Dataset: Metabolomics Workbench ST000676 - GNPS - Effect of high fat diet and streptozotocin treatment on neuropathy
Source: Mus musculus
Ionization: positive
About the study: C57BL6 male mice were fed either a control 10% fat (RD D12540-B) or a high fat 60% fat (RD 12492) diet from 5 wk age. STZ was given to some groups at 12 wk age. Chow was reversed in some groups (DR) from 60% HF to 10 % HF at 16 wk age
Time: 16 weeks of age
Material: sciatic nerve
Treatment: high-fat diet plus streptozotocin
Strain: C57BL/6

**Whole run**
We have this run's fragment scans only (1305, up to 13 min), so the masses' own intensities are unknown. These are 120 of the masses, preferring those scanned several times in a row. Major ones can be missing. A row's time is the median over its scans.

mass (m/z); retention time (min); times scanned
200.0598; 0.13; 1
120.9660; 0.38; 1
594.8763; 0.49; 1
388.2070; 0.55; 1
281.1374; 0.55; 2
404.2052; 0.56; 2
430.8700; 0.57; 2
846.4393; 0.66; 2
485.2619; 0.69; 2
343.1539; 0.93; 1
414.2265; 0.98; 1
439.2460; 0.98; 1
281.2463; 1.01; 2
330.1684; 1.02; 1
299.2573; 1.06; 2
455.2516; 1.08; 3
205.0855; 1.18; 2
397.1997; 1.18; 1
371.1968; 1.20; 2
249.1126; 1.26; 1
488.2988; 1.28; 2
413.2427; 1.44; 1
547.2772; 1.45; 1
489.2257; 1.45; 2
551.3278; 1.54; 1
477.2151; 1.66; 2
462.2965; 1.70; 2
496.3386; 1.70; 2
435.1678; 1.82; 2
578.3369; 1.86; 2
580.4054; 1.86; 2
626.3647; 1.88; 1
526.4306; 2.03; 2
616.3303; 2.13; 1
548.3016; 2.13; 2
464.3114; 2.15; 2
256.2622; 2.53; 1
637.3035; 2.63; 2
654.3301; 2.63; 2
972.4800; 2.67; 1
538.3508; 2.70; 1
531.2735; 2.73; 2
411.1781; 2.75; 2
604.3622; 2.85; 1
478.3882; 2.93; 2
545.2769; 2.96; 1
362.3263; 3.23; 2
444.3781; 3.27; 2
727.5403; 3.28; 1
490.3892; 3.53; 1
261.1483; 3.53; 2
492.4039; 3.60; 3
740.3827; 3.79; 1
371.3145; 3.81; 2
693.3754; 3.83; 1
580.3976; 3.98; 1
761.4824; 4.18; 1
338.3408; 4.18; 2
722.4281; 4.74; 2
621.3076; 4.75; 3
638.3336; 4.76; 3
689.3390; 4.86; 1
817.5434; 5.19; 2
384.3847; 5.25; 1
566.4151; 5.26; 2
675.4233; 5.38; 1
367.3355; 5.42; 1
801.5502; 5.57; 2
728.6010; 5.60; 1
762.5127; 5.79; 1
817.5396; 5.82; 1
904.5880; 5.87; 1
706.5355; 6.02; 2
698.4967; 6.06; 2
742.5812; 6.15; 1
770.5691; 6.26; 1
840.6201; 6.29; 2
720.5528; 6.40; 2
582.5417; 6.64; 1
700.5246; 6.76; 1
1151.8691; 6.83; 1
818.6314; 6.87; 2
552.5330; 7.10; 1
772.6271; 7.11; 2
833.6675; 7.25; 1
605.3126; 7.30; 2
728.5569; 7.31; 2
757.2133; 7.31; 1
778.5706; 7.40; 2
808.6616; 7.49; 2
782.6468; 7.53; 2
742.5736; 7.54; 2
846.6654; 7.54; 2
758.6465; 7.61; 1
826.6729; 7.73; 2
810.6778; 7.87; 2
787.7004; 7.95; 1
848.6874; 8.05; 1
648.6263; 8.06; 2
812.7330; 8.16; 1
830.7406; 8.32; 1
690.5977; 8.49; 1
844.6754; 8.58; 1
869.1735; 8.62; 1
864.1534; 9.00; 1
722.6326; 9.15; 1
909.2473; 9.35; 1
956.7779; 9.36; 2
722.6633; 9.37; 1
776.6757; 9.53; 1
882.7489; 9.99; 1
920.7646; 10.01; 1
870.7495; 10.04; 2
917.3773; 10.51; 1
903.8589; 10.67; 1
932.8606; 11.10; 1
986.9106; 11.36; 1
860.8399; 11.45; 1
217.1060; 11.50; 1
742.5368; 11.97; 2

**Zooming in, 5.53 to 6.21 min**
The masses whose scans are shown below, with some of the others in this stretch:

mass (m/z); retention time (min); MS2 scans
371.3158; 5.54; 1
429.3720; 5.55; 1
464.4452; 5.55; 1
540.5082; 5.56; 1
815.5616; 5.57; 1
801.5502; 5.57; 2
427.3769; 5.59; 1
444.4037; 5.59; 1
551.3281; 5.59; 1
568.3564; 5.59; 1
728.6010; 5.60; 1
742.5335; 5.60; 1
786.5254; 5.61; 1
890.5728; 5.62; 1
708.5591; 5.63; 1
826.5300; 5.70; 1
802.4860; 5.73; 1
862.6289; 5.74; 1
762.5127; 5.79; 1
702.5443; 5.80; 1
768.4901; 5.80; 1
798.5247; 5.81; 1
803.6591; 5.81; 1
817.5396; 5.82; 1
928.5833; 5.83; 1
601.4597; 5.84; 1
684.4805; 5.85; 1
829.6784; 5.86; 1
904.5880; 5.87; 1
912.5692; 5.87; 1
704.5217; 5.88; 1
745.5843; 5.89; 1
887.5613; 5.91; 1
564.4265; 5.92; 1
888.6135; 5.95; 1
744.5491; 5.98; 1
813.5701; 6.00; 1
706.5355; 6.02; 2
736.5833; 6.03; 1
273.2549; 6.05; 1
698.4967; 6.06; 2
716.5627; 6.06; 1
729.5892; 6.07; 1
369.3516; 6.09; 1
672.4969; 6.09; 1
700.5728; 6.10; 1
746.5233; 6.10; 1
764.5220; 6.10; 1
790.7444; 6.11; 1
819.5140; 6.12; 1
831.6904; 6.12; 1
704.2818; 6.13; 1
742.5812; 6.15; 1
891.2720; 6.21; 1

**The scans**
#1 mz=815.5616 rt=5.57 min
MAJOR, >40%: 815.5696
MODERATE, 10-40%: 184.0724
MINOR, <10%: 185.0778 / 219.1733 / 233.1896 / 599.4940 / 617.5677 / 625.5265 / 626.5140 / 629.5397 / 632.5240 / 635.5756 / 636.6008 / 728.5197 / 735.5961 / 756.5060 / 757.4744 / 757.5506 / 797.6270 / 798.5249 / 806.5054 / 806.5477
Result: Tentative composition C44H81NO10P+. What was isolated is the M+1 isotope of that ion. Estimated probability 0.50.

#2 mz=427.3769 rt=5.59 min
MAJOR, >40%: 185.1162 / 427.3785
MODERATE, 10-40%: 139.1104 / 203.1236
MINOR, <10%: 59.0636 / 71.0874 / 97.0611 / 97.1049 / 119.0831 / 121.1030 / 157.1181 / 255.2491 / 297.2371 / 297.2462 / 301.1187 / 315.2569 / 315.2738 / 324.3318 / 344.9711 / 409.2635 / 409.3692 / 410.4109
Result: Ion C26H51O4+, likely [M+H]+ of C26H50O4; structure open. Estimated probability 0.93. Class: Fatty Acyls. This scan alone may not settle the call.
Peaks: 427.3785 = C26H51O4+ precursor | 185.1162 = C10H17O3+

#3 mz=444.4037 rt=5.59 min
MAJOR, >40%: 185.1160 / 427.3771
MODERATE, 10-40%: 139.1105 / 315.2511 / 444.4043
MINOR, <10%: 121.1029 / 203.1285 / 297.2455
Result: Elutes with scan 2, and together they fit one molecule, C26H50O4, as [M+H]+ there and [M+NH4]+ here. So this ion is probably C26H54NO4+.
Peaks: 444.4043 = C26H54NO4+ precursor | 427.3771 = C26H51O4+ (loss of NH3) | 315.2511 = C18H35O4+ (loss of C8H19N) | 203.1285 = C10H19O4+

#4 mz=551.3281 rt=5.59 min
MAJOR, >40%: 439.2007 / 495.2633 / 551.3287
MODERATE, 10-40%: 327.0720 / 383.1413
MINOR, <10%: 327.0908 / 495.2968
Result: Ion C34H48O4P+, likely [M+H]+ of C34H47O4P; structure open. Estimated probability 0.90. Class: Organic phosphoric acids and derivatives.
Ranked candidates for C34H47O4P [M+H]+: bis(2,4-ditert-butylphenyl) phenyl phosphate, CC(C)(C)c1ccc(OP(=O)(Oc2ccccc2)Oc2ccc(C(C)(C)C)cc2C(C)(C)C)c(C(C)(C)C)c1, p=0.54 | something else, p=0.46
Peaks: 551.3287 = C34H48O4P+ precursor | 495.2633 = C30H40O4P+ (loss of C4H8) | 439.2007 = C26H32O4P+ (loss of C8H16) | 383.1413 = C22H24O4P+ (loss of C12H24)

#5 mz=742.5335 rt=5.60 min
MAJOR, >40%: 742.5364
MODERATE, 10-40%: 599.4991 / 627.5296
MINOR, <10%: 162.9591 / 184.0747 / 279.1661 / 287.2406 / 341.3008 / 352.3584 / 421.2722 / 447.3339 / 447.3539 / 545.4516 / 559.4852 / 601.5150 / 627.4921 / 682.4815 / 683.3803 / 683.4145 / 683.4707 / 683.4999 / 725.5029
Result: Tentative composition C41H77NO8P+. This scan alone may not settle the call.

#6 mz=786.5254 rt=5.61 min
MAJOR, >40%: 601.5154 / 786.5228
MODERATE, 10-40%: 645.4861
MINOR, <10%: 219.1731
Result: Level 3: PS 36:3 | C42H76NO10P | [M+H]+.
Peaks: 786.5228 = C42H77NO10P+ precursor | 645.4861 = C36H70O7P+ (loss of C6H7NO3) | 601.5154 = C39H69O4+ (loss of C3H8NO6P)

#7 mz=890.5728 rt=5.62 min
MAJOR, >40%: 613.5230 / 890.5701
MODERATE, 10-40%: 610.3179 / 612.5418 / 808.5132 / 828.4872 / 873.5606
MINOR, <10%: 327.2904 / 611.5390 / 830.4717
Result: Tentative composition C46H85NO13P+. This scan alone may not settle the call. Estimated probability 0.82.
Peaks: 890.5701 = C46H85NO13P+ precursor | 808.5132 = C44H75NO10P+ | 611.5390 = C41H71O3+

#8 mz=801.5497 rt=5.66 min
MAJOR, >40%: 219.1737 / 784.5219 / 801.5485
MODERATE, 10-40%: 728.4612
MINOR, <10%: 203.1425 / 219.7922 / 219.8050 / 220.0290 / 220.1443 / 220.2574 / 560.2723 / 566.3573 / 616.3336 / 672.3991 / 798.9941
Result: [M+NH4]+ of C48H69N3O6; best candidate, uncertain: Irganox 3114, CC(C)(C)c1cc(Cn2c(=O)n(Cc3cc(C(C)(C)C)c(O)c(C(C)(C)C)c3)c(=O)n(Cc3cc(C(C)(C)C)c(O)c(C(C)(C)C)c3)c2=O)cc(C(C)(C)C)c1O. Estimated probability 0.66. Class: Benzene and substituted derivatives.
Ranked candidates for C48H69N3O6 [M+NH4]+: Irganox 3114, CC(C)(C)c1cc(Cn2c(=O)n(Cc3cc(C(C)(C)C)c(O)c(C(C)(C)C)c3)c(=O)n(Cc3cc(C(C)(C)C)c(O)c(C(C)(C)C)c3)c2=O)cc(C(C)(C)C)c1O, p=0.66 | something else, p=0.34
Peaks: 801.5485 = C48H73N4O6+ precursor | 784.5219 = C48H70N3O6+ (loss of NH3) | 728.4612 = C44H62N3O6+ (loss of C4H11N) | 672.3991 = C40H54N3O6+ (loss of C8H19N) | 220.1443 = C12H18N3O+ | 219.1737 = C15H23O+ | 203.1425 = C14H19O+

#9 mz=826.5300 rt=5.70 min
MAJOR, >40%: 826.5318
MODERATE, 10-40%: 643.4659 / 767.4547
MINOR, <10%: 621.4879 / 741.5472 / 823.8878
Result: Tentative composition C46H78NNaO8P+.

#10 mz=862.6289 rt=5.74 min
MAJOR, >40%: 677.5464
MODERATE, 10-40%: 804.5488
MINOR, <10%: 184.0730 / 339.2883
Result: Ion C50H89NO8P+, likely [M+H]+ of C50H88NO8P; structure open. Estimated probability 0.82.
Peaks: 804.5488 = C46H79NO8P+ (loss of C4H10)

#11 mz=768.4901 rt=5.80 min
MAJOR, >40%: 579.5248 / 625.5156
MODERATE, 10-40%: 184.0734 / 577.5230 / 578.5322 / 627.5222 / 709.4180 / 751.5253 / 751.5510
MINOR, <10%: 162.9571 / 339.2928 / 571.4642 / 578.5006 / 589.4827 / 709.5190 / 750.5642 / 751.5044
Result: Tentative composition C40H76KNO8P+. This ion alone may not settle the call. Estimated probability 0.53.
Peaks: 709.4180 = C37H67KO8P+ (loss of C3H9N) | 589.4827 = C37H65O5+

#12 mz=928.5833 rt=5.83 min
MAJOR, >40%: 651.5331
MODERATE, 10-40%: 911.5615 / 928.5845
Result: Tentatively the lipid PI 40:6 (C49H83O13P, [M+NH4]+). Estimated probability 0.58.
Peaks: 928.5845 = C49H87NO13P+ precursor | 911.5615 = C49H84O13P+ (loss of NH3)

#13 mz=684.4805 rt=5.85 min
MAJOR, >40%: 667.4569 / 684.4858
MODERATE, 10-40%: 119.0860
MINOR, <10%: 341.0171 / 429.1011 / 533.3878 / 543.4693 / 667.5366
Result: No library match. No formula scored well. Losses from the precursor: NH3 to 667.4569. By mass alone: 119.0860 C9H11+.

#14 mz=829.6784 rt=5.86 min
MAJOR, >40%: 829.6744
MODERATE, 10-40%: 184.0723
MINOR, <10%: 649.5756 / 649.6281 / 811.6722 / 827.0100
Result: Probably SM 42:2;O3, C47H93N2O7P, as [M+H]+. Estimated probability 0.78.
Peaks: 829.6744 = C47H94N2O7P+ precursor | 811.6722 = C47H92N2O6P+ (loss of H2O) | 184.0723 = C5H15NO4P+

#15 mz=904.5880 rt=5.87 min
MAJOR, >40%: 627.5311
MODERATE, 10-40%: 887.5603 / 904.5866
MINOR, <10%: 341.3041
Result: phosphatidylinositol; PI 38:4; C47H83O13P; [M+NH4]+.
Peaks: 904.5866 = C47H87NO13P+ precursor | 887.5603 = C47H84O13P+ (loss of NH3) | 627.5311 = C41H71O4+ | 341.3041 = C21H41O3+

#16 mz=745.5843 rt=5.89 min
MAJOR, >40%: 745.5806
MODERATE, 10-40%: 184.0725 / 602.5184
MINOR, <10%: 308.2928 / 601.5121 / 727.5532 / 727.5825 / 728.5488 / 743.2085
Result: Tentatively the lipid SM 36:2;O3 (C41H82N2O7P, [M]+). Estimated probability 0.62.
Peaks: 745.5806 = C41H82N2O7P+ precursor | 308.2928 = C20H38NO+ | 184.0725 = C5H15NO4P+

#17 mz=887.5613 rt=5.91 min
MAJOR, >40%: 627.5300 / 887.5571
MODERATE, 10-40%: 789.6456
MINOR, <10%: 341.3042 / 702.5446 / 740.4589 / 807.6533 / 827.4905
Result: Comes out with scan 15, and the two masses fit one molecule, C47H83O13P, as [M+NH4]+ there and [M+H]+ here. Tentatively the lipid PI 38:4 (C47H83O13P, [M+H]+). Estimated probability 0.63.
Peaks: 887.5571 = C47H84O13P+ precursor | 341.3042 = C21H41O3+

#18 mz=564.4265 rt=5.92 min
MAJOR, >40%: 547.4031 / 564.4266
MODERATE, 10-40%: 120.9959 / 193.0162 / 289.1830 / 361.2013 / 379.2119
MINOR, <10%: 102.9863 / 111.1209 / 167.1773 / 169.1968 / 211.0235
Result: Tentatively Propanoic acid, 3,3'-sulfonylbis-, didodecyl ester, CCCCCCCCCCCCOC(=O)CCS(=O)(=O)CCC(=O)OCCCCCCCCCCCC or a related isomer (C30H58O6S, [M+NH4]+). Estimated probability 0.61.
Peaks: 564.4266 = C30H62NO6S+ precursor | 547.4031 = C30H59O6S+ (loss of NH3) | 289.1830 = C15H29O3S+ | 193.0162 = C6H9O5S+ | 120.9959 = C3H5O3S+

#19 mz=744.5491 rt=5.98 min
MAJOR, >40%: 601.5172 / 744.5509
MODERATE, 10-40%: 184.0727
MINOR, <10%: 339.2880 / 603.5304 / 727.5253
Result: Tentative composition C41H79NO8P+. Estimated probability 0.77. Class: Glycerophospholipids.
Peaks: 744.5509 = C41H79NO8P+ precursor | 727.5253 = C41H76O8P+ (loss of NH3) | 601.5172 = C39H69O4+ | 184.0727 = C5H15NO4P+

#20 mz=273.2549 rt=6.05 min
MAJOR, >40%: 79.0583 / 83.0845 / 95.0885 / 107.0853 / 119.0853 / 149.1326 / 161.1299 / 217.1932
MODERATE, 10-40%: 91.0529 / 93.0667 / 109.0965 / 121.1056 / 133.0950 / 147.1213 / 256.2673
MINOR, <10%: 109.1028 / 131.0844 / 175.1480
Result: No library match. No formula scored well. Losses from the precursor: C4H8 to 217.1932. By mass alone: 83.0845 C6H11+.

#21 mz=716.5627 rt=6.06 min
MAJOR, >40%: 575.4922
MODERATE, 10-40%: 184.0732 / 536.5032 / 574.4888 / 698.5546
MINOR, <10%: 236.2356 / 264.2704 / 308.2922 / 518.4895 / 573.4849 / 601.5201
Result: Ion formula C40H78NO9+; adduct and structure open. This scan alone may not settle the call.

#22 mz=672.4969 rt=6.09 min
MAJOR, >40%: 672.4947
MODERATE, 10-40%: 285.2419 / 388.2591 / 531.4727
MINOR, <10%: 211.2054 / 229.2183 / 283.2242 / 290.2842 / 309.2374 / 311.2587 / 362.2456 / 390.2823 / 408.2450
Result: Tentatively the lipid PE O-32:3 (C37H70NO7P, [M+H]+). Estimated probability 0.66.
Peaks: 672.4947 = C37H71NO7P+ precursor | 388.2591 = C20H39NO4P+ | 311.2587 = C19H35O3+ | 285.2419 = C17H33O3+

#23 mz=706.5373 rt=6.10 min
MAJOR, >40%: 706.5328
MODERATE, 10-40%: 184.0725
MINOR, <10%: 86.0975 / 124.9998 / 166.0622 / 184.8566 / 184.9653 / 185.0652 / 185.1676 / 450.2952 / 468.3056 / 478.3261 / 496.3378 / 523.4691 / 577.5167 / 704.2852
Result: PC 30:0, C38H76NO8P, [M+H]+; phosphatidylcholine by its class-specific fragments.
Peaks: 706.5328 = C38H77NO8P+ precursor | 577.5167 = C37H69O4+ | 523.4691 = C33H63O4+ (loss of C5H14NO4P) | 496.3378 = C24H51NO7P+ | 478.3261 = C24H49NO6P+ | 468.3056 = C22H47NO7P+ | 450.2952 = C22H45NO6P+ | 184.0725 = C5H15NO4P+ | 124.9998 = C2H6O4P+

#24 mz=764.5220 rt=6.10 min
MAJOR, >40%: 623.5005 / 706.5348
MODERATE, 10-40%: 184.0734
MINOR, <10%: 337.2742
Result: Ion formula C43H75NO8P+; adduct and structure open.

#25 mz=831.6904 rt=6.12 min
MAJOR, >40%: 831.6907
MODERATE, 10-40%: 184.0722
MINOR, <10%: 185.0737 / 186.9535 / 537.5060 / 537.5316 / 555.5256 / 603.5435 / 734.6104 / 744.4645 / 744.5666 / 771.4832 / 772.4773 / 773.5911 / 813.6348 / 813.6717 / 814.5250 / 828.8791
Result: Tentatively the lipid SM 42:1;O3 (C47H95N2O7P, [M+H]+). Estimated probability 0.60.
Peaks: 831.6907 = C47H96N2O7P+ precursor | 184.0722 = C5H15NO4P+

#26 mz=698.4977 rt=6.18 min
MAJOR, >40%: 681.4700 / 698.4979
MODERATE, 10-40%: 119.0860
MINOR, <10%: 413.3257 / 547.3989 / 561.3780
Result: Tentative composition C42H68NO7+. Estimated probability 0.58.
Ranked candidates for C42H64O7 [M+NH4]+: CCCCCCCCCCCCCCCCCC(=O)OCC(O)C1OC(c2ccc(C)c(C)c2)OC2COC(c3ccc(C)c(C)c3)OC21, p=0.14 | something else, p=0.86
Peaks: 698.4979 = C42H68NO7+ precursor | 681.4700 = C42H65O7+ (loss of NH3) | 547.3989 = C33H55O6+ (loss of C9H13NO) | 119.0860 = C9H11+

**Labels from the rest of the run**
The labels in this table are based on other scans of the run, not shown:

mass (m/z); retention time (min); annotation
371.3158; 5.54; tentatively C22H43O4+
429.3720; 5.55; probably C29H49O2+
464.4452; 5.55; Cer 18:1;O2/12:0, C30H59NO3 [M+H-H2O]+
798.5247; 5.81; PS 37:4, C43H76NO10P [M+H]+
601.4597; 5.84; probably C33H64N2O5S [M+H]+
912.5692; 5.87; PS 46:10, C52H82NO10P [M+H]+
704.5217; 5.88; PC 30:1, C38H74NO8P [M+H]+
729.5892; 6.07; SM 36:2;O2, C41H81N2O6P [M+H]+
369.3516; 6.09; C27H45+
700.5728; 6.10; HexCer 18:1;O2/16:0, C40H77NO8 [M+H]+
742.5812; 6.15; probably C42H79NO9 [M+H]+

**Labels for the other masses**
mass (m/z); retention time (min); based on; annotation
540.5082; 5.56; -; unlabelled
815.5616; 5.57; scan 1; perhaps an isotope peak of C44H81NO10P+
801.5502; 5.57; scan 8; tentatively Irganox 3114, C48H69N3O6 [M+NH4]+, usually a lab contaminant
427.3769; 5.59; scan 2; probably C26H50O4 [M+H]+
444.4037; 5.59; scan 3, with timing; probably [M+NH4]+ of the molecule that gives 427.3769 (C26H50O4)
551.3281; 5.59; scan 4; probably C34H47O4P [M+H]+
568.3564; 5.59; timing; probably [M+NH4]+ of the molecule that gives 551.3281 (C34H47O4P)
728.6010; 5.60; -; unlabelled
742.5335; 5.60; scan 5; tentatively C41H77NO8P+
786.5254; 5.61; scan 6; PS 36:3, C42H76NO10P [M+H]+
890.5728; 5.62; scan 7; tentatively C46H85NO13P+
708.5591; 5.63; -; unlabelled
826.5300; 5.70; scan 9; tentatively C46H78NNaO8P+
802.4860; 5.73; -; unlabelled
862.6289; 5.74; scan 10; probably C50H88NO8P [M+H]+
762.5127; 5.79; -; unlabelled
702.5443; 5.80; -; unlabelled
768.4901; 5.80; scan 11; tentatively C40H76KNO8P+
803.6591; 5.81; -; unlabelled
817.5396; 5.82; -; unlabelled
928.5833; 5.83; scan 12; tentatively PI 40:6, C49H83O13P [M+NH4]+
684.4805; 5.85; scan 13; unlabelled
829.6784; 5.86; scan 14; likely SM 42:2;O3, C47H93N2O7P [M+H]+
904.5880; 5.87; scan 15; PI 38:4, C47H83O13P [M+NH4]+
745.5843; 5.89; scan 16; tentatively SM 36:2;O3, C41H82N2O7P [M]+
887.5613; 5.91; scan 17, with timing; probably [M+H]+ of the molecule that gives 904.5880 (PI 38:4)
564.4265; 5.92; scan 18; tentatively Propanoic acid, 3,3'-sulfonylbis-, didodecyl ester or an isomer, C30H58O6S [M+NH4]+, usually a lab contaminant
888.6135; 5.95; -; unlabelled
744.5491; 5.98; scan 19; tentatively C41H79NO8P+
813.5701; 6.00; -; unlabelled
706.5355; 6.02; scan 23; PC 30:0, C38H76NO8P [M+H]+
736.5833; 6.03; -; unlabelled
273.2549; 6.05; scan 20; unlabelled
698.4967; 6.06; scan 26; tentatively C42H68NO7+
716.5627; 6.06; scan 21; probably C40H78NO9+
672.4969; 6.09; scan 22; tentatively PE O-32:3, C37H70NO7P [M+H]+
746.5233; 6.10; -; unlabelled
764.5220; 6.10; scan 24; probably C43H75NO8P+
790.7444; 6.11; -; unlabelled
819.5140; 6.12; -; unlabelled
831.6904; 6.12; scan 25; tentatively SM 42:1;O3, C47H95N2O7P [M+H]+
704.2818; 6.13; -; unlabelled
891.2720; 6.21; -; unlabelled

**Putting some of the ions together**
- At 5.59 min, 2 masses probably come from one molecule, C26H50O4: 427.3769 [M+H]+ and 444.4037 [M+NH4]+.
- At 5.59 min, 2 masses probably come from one molecule, C34H47O4P: 551.3281 [M+H]+ and 568.3564 [M+NH4]+.
- At 5.87 min, 2 masses probably come from one molecule, PI 38:4 (C47H83O13P): 904.5880 [M+NH4]+ and 887.5613 [M+H]+.